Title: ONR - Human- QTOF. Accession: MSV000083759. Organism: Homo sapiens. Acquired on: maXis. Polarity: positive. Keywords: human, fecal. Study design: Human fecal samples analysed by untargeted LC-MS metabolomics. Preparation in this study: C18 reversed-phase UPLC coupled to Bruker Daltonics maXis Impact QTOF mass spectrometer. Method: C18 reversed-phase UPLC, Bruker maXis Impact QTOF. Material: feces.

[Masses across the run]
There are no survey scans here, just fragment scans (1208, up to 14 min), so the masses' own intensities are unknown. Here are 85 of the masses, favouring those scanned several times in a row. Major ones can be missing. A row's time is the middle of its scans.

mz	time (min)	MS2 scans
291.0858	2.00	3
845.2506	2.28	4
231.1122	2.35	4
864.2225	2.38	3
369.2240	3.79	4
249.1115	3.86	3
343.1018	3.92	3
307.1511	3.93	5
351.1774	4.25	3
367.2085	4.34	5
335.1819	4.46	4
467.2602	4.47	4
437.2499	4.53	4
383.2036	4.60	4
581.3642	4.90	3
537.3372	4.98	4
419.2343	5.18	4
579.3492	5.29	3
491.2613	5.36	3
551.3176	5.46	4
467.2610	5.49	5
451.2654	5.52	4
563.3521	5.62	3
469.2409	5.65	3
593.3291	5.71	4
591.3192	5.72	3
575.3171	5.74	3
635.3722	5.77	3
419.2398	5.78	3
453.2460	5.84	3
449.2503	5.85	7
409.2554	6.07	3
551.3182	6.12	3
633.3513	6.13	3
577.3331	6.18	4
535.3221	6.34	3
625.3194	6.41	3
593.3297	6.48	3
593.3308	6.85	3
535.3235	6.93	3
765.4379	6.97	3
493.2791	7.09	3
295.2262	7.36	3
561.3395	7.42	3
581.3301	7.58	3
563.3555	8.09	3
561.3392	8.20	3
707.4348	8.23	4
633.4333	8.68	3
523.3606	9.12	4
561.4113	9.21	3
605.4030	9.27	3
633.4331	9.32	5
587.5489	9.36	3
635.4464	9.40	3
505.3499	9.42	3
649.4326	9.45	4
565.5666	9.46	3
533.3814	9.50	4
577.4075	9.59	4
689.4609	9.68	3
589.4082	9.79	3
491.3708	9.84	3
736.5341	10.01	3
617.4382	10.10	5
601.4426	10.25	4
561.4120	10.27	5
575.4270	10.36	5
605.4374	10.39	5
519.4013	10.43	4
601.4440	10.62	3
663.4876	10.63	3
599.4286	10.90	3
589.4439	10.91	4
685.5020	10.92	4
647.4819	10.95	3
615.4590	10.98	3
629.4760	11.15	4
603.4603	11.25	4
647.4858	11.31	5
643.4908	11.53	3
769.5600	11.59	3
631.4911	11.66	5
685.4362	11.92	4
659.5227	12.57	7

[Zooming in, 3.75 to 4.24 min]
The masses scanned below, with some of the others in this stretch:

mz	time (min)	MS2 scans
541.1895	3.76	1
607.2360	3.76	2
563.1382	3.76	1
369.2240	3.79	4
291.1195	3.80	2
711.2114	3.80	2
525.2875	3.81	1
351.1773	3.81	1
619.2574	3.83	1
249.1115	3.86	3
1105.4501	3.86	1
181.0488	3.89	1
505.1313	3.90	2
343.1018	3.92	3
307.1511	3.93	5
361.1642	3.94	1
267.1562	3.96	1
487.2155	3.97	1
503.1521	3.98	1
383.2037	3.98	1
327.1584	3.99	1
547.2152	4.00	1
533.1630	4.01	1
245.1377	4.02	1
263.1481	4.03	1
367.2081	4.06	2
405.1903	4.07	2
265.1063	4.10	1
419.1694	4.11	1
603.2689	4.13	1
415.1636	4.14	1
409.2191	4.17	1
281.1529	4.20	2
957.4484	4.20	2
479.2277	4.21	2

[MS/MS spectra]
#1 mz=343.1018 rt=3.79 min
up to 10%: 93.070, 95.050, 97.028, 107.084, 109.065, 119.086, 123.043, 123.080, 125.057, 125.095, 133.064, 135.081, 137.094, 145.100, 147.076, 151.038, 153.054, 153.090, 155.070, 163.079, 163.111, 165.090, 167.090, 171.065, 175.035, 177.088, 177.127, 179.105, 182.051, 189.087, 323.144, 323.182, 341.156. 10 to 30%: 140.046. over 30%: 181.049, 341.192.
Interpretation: Likely formula C15H18O9 ([M+H]+, ion C15H19O9+).
Peak formulas, by exact mass:
181.049 C9H9O4+
163.111 C11H15O+
153.054 C8H9O3+
151.038 C8H7O3+
140.046 C7H8O3+•
123.080 C8H11O+
123.043 C7H7O2+
119.086 C9H11+
109.065 C7H9O+
107.084 C8H11+
95.050 C6H7O+

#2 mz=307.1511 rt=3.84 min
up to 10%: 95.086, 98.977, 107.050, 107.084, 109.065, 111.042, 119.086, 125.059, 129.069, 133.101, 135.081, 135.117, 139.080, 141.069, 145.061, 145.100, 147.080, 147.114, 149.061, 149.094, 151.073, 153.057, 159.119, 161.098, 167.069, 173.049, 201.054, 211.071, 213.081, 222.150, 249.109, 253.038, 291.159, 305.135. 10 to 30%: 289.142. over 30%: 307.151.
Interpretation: Best ion formula, uncertain: C15H24NaO5+.

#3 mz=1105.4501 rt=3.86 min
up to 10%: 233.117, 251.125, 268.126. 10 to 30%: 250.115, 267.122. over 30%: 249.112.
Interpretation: Composition C54H73O24+; not identified further.
Peak formulas, by exact mass:
267.122 C14H19O5+
249.112 C14H17O4+

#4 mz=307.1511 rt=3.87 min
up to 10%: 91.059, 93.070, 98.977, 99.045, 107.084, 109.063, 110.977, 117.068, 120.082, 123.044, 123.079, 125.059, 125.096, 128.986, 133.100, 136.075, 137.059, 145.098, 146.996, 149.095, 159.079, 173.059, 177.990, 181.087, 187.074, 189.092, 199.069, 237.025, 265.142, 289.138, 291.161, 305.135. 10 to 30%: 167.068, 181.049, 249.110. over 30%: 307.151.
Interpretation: Mass differences fit C6H10O5 to 145.098. By mass alone: 136.075 C8H10NO+, 133.100 C10H13+, 125.096 C8H13O+, 123.044 C7H7O2+. Often a marker: 136.075 (tyrosine immonium); isomers are possible.

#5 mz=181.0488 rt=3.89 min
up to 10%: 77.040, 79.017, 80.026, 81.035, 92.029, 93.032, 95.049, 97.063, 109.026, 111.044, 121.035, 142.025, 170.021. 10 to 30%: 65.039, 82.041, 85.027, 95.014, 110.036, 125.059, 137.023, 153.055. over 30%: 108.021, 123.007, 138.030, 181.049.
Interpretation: Composition C9H9O4+; not identified further.
Peak formulas, by exact mass:
181.049 C9H9O4+ precursor
153.055 C8H9O3+
138.030 C7H6O3+•
137.023 C7H5O3+
125.059 C7H9O2+
111.044 C6H7O2+
110.036 C6H6O2+•
108.021 C6H4O2+•
95.049 C6H7O+
93.032 C6H5O+
85.027 C4H5O2+
65.039 C5H5+

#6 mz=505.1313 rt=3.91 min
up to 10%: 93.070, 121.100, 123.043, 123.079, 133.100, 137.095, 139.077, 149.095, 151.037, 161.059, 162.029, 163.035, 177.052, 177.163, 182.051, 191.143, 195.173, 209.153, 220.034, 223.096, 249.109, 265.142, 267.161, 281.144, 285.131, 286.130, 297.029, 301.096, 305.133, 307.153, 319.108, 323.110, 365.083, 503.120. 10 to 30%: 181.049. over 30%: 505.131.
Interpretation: Best ion formula, uncertain: C22H26NaO12+.
Peak formulas, by exact mass:
505.131 C22H26NaO12+ precursor
365.083 C15H18NaO9+
323.110 C14H20NaO7+
307.153 C17H23O5+
285.131 C14H21O6+
265.142 C15H21O4+
249.109 C12H18NaO4+
223.096 C12H15O4+
220.034 C9H9NaO5+•
209.153 C13H21O2+
191.143 C13H19O+
181.049 C9H9O4+
177.163 C13H21+
177.052 C8H10NaO3+
162.029 C7H7NaO3+•
161.059 C10H9O2+
149.095 C10H13O+
137.095 C9H13O+
133.100 C10H13+
123.079 C8H11O+
123.043 C7H7O2+
93.070 C7H9+
Structure candidates for C22H26O12 [M+Na]+, most likely first:
19% 4-Hydroxy-2-methoxyphenol 1-O-(6-O-syringoyl)glucoside, COc1cc(O)ccc1OC1OC(COC(=O)c2cc(OC)c(O)c(OC)c2)C(O)C(O)C1O
12% COc1cc(OC2OC(COC(=O)c3cc(OC)c(O)c(OC)c3)C(O)C(O)C2O)ccc1O
69% not listed

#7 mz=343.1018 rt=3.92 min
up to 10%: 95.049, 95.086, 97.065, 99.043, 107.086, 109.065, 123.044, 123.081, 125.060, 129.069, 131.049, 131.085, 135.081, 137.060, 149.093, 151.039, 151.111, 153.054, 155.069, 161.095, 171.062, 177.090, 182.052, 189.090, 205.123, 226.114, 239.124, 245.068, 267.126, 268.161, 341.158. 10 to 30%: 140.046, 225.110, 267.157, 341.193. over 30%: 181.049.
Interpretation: [M+H-H2O]+ of C15H20O10; a weak lead is COc1cc(C(=O)OCC2OC(O)C(O)C(O)C2O)cc(OC)c1O or something close to it.
Peak formulas, by exact mass:
181.049 C9H9O4+
177.090 C11H13O2+
155.069 C8H11O3+
153.054 C8H9O3+
140.046 C7H8O3+•
137.060 C8H9O2+
135.081 C9H11O+
129.069 C10H9+
123.044 C7H7O2+
Structure candidates, most likely first:
43% COc1cc(C(=O)OCC2OC(O)C(O)C(O)C2O)cc(OC)c1O as [M+H-H2O]+
6% Benzoic acid + 1O, 2MeO, O-Hex, COc1cc(C(=O)OC2OC(CO)C(O)C(O)C2O)cc(OC)c1O as [M+H-H2O]+
5% COc1cc(C(=O)OC2C(O)OC(CO)C(O)C2O)cc(OC)c1O as [M+H-H2O]+
5% COc1cc(C(=O)OC2C(O)C(O)OC(CO)C2O)cc(OC)c1O as [M+H-H2O]+ (in silico)
3% COc1cc2cc(OC)c1OC1OC(COC2=O)C(O)C(O)C1O as [M+H]+
38% not listed

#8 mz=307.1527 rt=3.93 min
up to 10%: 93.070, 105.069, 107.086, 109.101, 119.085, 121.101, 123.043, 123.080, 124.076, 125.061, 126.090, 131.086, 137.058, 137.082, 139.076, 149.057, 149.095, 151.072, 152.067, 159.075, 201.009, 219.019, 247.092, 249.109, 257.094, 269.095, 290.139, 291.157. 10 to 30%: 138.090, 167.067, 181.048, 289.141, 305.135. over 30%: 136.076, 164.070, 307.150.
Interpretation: Mass differences fit H2O to 289.141. By mass alone: 136.076 C8H10NO+, 123.080 C8H11O+, 121.101 C9H13+, 119.085 C9H11+, 109.101 C8H13+, 93.070 C7H9+. Often a marker: 136.076 (tyrosine immonium); isomers are possible.

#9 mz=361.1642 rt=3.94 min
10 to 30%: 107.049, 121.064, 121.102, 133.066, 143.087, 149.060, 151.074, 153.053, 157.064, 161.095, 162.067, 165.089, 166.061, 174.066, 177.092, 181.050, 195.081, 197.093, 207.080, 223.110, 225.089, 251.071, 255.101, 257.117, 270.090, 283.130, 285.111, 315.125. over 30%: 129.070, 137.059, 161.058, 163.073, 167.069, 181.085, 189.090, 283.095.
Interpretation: Composition C20H25O6+; not identified further.
Peak formulas, by exact mass:
285.111 C17H17O4+
283.095 C17H15O4+
257.117 C16H17O3+
255.101 C16H15O3+
189.090 C12H13O2+
181.085 C10H13O3+
181.050 C9H9O4+
167.069 C9H11O3+
162.067 C10H10O2+•
161.058 C10H9O2+
157.064 C11H9O+
153.053 C8H9O3+
151.074 C9H11O2+
149.060 C9H9O2+
137.059 C8H9O2+
129.070 C10H9+
121.102 C9H13+
121.064 C8H9O+
107.049 C7H7O+

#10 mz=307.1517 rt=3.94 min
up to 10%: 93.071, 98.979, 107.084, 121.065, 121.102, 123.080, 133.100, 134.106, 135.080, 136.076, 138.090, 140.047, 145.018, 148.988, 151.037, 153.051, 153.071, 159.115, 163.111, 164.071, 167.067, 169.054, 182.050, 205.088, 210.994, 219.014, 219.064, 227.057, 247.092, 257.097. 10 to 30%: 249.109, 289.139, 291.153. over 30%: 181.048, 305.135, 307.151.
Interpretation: Best ion formula, uncertain: C15H24NaO5+. This scan alone may not settle the call.

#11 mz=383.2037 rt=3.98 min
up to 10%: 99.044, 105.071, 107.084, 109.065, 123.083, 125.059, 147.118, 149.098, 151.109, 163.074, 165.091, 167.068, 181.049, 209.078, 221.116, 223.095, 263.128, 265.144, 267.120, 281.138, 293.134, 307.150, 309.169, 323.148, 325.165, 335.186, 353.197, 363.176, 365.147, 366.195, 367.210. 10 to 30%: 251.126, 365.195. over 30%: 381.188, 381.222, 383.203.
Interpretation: By mass alone: 125.059 C7H9O2+, 109.065 C7H9O+, 99.044 C5H7O2+.

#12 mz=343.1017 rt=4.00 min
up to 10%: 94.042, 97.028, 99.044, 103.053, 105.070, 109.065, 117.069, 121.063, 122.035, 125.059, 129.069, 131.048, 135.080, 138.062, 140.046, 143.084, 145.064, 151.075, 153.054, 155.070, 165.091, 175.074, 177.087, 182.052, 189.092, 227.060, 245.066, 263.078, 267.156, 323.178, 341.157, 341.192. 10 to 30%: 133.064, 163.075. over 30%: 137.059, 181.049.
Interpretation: Composition C15H19O9+; not identified further.
Peak formulas, by exact mass:
181.049 C9H9O4+
163.075 C10H11O2+
153.054 C8H9O3+
151.075 C9H11O2+
145.064 C10H9O+
137.059 C8H9O2+
135.080 C9H11O+
133.064 C9H9O+
131.048 C9H7O+
109.065 C7H9O+
105.070 C8H9+
103.053 C8H7+

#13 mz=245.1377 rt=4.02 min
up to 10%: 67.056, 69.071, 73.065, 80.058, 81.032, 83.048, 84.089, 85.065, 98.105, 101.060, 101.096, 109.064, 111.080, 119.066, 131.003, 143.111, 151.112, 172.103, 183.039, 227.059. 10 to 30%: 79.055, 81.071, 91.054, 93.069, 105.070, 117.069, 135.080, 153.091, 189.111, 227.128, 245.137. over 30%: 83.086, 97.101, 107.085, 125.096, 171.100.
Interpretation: Composition C12H21O5+; not identified further.
Peak formulas, by exact mass:
245.137 C12H21O5+ precursor
189.111 C9H17O4+
171.100 C9H15O3+
153.091 C9H13O2+
151.112 C10H15O+
135.080 C9H11O+
125.096 C8H13O+
117.069 C9H9+
111.080 C7H11O+
109.064 C7H9O+
107.085 C8H11+
105.070 C8H9+
101.096 C6H13O+
101.060 C5H9O2+
97.101 C7H13+
93.069 C7H9+
91.054 C7H7+
83.048 C5H7O+

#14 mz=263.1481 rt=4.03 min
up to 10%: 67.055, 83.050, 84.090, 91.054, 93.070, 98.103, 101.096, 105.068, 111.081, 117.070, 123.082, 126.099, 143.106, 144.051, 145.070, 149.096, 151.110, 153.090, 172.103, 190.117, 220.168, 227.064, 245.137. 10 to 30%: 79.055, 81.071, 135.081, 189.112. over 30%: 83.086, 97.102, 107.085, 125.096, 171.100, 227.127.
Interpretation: Probably MG 9:1;O2, C12H22O6, as [M+H]+.
Peak formulas, by exact mass:
245.137 C12H21O5+
227.127 C12H19O4+
189.112 C9H17O4+
171.100 C9H15O3+
153.090 C9H13O2+
143.106 C8H15O2+
135.081 C9H11O+
125.096 C8H13O+
117.070 C9H9+
107.085 C8H11+
97.102 C7H13+
93.070 C7H9+
91.054 C7H7+
83.086 C6H11+
79.055 C6H7+
67.055 C5H7+

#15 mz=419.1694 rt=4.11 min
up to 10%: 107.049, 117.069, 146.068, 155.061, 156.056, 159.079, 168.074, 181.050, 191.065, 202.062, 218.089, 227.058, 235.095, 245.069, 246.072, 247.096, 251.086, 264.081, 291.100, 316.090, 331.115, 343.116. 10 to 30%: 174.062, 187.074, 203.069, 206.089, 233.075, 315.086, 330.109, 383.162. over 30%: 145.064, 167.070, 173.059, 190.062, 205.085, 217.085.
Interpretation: Formula C22H26O8, ion [M+H]+. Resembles syringaresinol (COc1cc(C2OCC3C(c4cc(OC)c(O)c(OC)c4)OCC23)cc(OC)c1O) but not peak for peak; possibly an isomer. (Lignans, neolignans and related compounds > Furanoid lignans).
Peak formulas, by exact mass:
330.109 C18H18O6+•
315.086 C17H15O6+
235.095 C13H15O4+
217.085 C13H13O3+
205.085 C12H13O3+
203.069 C12H11O3+
190.062 C11H10O3+•
187.074 C12H11O2+
173.059 C11H9O2+
167.070 C9H11O3+
159.079 C11H11O+
145.064 C10H9O+
117.069 C9H9+

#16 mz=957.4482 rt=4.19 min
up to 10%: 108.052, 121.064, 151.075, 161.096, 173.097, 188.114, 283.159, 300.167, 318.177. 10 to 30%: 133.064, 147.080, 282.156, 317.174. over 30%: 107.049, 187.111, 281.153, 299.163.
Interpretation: Composition C50H69O18+; not identified further.
Peak formulas, by exact mass:
317.174 C19H25O4+
299.163 C19H23O3+
281.153 C19H21O2+
187.111 C13H15O+
161.096 C11H13O+
147.080 C10H11O+
133.064 C9H9O+
107.049 C7H7O+

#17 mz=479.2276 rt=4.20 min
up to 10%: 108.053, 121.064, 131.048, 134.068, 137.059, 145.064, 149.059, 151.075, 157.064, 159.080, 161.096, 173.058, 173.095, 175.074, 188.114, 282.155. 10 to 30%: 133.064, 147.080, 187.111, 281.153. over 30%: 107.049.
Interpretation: [M+H]+ of C25H34O9; a weak lead is OCC1OC(OC(CCc2ccc(O)cc2)CC(O)CCc2ccc(O)cc2)C(O)C(O)C1O or something close to it.
Peak formulas, by exact mass:
281.153 C19H21O2+
187.111 C13H15O+
173.058 C11H9O2+
161.096 C11H13O+
149.059 C9H9O2+
147.080 C10H11O+
145.064 C10H9O+
133.064 C9H9O+
107.049 C7H7O+
Structure candidates for C25H34O9 [M+H]+, most likely first:
19% OCC1OC(OC(CCc2ccc(O)cc2)CC(O)CCc2ccc(O)cc2)C(O)C(O)C1O
81% not listed

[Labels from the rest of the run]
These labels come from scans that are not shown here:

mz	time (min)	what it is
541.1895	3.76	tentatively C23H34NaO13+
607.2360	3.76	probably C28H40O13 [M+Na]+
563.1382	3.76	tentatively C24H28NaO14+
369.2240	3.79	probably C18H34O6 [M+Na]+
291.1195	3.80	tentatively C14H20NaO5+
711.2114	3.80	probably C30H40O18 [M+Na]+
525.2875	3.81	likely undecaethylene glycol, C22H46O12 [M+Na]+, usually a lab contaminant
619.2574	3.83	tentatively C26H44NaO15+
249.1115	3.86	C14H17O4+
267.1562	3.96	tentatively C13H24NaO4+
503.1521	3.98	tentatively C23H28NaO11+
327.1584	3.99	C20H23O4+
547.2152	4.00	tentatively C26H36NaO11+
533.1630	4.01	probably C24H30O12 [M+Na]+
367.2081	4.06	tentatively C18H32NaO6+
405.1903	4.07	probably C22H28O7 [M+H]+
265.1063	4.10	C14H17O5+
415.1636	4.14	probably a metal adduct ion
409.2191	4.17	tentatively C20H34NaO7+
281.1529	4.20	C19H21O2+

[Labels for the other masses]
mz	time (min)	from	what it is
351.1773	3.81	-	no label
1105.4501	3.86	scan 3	C54H73O24+
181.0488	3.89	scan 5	C9H9O4+
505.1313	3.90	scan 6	tentatively C22H26NaO12+
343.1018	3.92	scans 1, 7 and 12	tentatively COc1cc(C(=O)OCC2OC(O)C(O)C(O)C2O)cc(OC)c1O or an isomer, C15H20O10 [M+H-H2O]+
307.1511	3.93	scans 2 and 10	tentatively C15H24NaO5+
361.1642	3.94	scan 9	C20H25O6+
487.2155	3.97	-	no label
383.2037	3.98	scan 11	no label
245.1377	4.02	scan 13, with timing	probably [M+H-H2O]+ of the molecule that gives 263.1481 (likely MG 9:1;O2)
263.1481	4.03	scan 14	likely MG 9:1;O2, C12H22O6 [M+H]+
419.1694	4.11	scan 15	tentatively syringaresinol or an isomer, C22H26O8 [M+H]+
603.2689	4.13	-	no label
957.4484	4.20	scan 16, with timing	probably [2M+H]+ of the molecule that gives 479.2277 (C25H34O9)
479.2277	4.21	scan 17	tentatively OCC1OC(OC(CCc2ccc(O)cc2)CC(O)CCc2ccc(O)cc2)C(O)C(O)C1O or an isomer, C25H34O9 [M+H]+

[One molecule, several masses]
- At 4.03 min, 2 masses probably come from one molecule, likely MG 9:1;O2 (C12H22O6): 263.1481 [M+H]+ and 245.1377 [M+H-H2O]+.
- At 4.21 min, 2 masses probably come from one molecule, tentatively OCC1OC(OC(CCc2ccc(O)cc2)CC(O)CCc2ccc(O)cc2)C(O)C(O)C1O or an isomer (C25H34O9): 479.2277 [M+H]+ and 957.4484 [2M+H]+.